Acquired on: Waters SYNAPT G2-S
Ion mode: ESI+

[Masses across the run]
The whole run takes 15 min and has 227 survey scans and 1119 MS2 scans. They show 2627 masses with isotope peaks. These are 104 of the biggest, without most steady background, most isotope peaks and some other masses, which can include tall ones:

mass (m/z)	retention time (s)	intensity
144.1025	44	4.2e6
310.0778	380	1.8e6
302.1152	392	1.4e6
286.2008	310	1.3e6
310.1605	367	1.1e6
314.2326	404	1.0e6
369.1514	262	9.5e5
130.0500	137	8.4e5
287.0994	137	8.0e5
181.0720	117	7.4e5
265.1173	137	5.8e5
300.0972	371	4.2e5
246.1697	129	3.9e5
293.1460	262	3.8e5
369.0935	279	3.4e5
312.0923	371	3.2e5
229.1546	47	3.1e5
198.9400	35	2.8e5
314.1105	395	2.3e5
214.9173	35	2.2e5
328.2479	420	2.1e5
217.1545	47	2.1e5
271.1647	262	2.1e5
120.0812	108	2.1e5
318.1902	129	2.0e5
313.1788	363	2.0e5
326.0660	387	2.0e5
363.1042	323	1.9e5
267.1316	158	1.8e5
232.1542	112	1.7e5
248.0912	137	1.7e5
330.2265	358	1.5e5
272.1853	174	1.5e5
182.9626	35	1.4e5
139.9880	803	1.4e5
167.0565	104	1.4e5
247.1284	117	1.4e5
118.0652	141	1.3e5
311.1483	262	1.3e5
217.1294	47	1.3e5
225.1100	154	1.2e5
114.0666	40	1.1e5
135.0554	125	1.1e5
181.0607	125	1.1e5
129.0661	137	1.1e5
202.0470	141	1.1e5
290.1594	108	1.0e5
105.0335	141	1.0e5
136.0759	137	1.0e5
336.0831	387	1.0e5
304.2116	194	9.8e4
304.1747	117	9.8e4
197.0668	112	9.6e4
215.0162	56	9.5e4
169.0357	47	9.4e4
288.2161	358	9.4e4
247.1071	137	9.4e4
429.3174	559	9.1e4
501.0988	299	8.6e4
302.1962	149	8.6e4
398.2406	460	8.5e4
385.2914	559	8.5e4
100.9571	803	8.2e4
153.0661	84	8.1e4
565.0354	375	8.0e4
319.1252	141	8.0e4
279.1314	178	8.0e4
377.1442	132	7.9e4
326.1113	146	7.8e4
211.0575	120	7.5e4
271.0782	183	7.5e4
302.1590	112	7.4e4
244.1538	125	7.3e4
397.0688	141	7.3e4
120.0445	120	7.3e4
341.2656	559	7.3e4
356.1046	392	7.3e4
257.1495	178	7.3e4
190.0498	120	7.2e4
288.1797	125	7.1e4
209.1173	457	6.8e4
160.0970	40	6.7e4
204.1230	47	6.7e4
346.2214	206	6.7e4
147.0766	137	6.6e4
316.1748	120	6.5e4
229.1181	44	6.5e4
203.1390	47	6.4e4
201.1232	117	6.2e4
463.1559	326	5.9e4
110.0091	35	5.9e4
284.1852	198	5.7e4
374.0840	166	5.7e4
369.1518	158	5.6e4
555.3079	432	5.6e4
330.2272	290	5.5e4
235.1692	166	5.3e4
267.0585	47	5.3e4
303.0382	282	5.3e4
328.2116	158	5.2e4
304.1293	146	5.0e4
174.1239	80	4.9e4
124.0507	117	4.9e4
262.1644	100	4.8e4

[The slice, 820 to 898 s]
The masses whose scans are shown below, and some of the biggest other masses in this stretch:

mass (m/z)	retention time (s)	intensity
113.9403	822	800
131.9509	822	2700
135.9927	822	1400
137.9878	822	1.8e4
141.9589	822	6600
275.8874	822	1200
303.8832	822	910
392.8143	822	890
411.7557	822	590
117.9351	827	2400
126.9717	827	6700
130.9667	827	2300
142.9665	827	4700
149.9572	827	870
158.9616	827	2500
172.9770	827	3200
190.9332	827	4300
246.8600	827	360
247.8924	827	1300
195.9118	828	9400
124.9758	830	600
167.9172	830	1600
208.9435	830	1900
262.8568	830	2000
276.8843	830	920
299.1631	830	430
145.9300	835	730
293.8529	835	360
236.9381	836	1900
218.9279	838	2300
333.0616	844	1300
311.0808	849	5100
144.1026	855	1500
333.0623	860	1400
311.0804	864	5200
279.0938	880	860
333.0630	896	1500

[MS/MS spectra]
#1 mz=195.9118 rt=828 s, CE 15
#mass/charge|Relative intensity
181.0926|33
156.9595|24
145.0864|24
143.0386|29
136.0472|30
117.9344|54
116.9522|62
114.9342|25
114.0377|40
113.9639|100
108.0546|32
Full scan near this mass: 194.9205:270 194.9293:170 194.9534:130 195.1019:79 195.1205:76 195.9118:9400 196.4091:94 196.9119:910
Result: Likely inorganic or metal-containing ion. A better scan would help confirm this. Confidence 0.78.

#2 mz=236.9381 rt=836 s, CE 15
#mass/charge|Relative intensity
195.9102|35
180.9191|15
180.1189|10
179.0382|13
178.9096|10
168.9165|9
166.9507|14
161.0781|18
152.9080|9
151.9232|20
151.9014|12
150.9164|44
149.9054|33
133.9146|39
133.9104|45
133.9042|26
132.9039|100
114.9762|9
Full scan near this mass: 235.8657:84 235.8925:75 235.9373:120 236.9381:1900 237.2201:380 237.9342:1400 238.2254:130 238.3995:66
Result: Likely inorganic or metal-containing ion. A better scan would help confirm this. Confidence 0.78.

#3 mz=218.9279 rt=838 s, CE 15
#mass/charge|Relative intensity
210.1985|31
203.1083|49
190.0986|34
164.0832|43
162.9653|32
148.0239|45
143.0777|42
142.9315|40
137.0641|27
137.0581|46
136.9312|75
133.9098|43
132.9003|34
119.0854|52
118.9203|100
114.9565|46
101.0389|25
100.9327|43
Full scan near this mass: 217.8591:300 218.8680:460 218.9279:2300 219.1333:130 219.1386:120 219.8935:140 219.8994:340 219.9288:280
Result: No formula scored well. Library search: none.

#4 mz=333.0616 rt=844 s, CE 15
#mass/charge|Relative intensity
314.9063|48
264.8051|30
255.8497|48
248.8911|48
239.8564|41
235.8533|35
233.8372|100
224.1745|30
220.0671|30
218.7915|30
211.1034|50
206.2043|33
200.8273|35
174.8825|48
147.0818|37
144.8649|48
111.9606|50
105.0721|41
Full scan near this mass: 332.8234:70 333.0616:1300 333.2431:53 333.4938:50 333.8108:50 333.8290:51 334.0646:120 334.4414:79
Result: Best ion formula, uncertain: C12H14N4NaO4S+. This ion alone may not settle the call. Much of the strong signal is not assigned to this ion.

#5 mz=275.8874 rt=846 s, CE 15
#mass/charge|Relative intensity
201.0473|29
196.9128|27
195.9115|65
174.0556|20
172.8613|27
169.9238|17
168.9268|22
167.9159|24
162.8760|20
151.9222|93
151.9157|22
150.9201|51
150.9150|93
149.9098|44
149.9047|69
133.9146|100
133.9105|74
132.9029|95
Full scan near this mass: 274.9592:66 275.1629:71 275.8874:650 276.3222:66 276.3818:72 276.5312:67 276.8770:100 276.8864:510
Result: Likely inorganic or metal-containing ion. A better scan would help confirm this. Confidence 0.78. The spectrum may be mixed.

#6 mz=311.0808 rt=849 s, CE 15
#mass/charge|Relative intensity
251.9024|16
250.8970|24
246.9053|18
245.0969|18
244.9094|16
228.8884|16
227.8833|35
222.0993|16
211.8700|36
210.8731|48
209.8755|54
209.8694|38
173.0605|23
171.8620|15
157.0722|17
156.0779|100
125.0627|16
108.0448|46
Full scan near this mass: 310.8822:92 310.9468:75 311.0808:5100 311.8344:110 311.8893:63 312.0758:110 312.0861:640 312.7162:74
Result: [M+H]+ of C12H14N4O4S; best candidate, uncertain: Sulfadimethoxine, COc1cc(NS(=O)(=O)c2ccc(N)cc2)nc(OC)n1. Much of the strong signal is not assigned to this ion.

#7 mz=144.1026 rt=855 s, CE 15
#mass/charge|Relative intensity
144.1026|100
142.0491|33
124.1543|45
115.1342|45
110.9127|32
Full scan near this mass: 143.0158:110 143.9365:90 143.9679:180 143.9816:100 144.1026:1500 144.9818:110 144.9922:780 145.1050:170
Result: The ion is C7H14NO2+. A better scan would help confirm this. Much of the strong signal is not assigned to this ion.

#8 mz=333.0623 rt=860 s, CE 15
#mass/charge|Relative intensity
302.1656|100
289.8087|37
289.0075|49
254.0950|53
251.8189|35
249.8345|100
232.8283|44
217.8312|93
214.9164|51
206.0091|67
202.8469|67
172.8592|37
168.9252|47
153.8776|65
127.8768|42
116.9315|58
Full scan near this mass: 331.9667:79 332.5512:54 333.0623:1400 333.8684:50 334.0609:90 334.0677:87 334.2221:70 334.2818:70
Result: Best ion formula, uncertain: C12H14N4NaO4S+. This ion alone may not settle the call. Much of the strong signal is not assigned to this ion.

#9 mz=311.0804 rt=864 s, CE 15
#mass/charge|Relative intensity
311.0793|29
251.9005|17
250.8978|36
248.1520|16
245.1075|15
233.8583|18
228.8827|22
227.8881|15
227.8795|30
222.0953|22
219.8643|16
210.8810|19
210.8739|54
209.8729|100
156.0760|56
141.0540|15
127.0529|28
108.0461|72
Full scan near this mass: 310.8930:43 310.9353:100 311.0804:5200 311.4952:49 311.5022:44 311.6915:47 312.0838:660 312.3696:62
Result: Best ion formula, uncertain: C12H15N4O4S+. Much of the strong signal is not assigned to this ion.

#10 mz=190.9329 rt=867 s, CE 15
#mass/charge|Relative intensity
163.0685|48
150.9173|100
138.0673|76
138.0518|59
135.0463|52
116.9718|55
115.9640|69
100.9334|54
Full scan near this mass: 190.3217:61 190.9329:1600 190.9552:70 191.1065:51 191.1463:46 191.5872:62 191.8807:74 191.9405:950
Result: Likely inorganic or metal-containing ion. A better scan would help confirm this. Confidence 0.78.

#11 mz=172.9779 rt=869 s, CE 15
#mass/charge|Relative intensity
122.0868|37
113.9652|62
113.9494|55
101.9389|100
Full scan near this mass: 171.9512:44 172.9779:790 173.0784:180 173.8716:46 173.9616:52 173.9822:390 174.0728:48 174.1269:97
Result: Likely inorganic or metal-containing ion. A better scan would help confirm this. Confidence 0.78.

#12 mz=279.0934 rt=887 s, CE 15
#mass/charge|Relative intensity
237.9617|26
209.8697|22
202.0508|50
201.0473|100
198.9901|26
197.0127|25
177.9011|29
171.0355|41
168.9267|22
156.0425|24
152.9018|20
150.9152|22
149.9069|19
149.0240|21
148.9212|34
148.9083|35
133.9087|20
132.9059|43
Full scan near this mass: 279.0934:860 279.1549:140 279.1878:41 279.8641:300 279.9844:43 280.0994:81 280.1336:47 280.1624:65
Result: Likely Triphenylphosphine oxide, O=P(c1ccccc1)(c1ccccc1)c1ccccc1 (C18H15OP, [M+H]+). Much of the strong signal is not assigned to this ion.

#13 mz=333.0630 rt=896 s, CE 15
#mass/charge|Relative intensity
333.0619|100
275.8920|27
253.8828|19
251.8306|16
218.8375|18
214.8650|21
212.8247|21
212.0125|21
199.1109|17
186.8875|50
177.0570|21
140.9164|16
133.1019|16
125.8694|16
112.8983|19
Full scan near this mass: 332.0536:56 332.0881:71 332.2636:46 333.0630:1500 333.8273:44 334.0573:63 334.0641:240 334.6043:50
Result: Best ion formula, uncertain: C12H14N4NaO4S+. This ion alone may not settle the call. Much of the strong signal is not assigned to this ion.

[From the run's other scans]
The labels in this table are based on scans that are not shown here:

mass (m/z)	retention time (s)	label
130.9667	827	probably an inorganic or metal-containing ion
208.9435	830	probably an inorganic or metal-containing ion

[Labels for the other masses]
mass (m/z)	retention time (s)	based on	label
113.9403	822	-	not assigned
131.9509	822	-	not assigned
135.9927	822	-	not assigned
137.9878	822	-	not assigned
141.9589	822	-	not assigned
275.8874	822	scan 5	probably an inorganic or metal-containing ion
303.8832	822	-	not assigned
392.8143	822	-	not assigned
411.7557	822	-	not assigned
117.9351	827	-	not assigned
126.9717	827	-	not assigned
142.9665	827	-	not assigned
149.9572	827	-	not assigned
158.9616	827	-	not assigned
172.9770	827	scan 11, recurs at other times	probably an inorganic or metal-containing ion (perhaps background, or a peak's tail)
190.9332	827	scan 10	probably an inorganic or metal-containing ion
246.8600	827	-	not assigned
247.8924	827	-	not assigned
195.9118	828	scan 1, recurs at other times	probably an inorganic or metal-containing ion (perhaps background, or a peak's tail)
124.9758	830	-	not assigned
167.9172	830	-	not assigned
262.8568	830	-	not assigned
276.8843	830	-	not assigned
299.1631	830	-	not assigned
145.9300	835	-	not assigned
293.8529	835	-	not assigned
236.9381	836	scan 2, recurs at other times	probably an inorganic or metal-containing ion (perhaps background, or a peak's tail)
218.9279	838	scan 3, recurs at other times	not assigned (perhaps background, or a peak's tail)
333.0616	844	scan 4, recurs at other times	tentatively C12H14N4NaO4S+ (the spectrum may be mixed) (perhaps background, or a peak's tail)
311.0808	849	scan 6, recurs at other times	tentatively Sulfadimethoxine, C12H14N4O4S [M+H]+ (the spectrum may be mixed), often an added standard (perhaps background, or a peak's tail)
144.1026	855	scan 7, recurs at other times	probably C7H14NO2+ (the spectrum may be mixed) (perhaps background, or a peak's tail)
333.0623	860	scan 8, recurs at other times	tentatively C12H14N4NaO4S+ (the spectrum may be mixed) (perhaps background, or a peak's tail)
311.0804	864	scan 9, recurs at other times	tentatively C12H15N4O4S+ (the spectrum may be mixed) (perhaps background, or a peak's tail)
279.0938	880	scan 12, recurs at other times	likely Triphenylphosphine oxide, C18H15OP [M+H]+ (the spectrum may be mixed), usually a lab contaminant (perhaps background, or a peak's tail)
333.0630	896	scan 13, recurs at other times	tentatively C12H14N4NaO4S+ (the spectrum may be mixed) (perhaps background, or a peak's tail)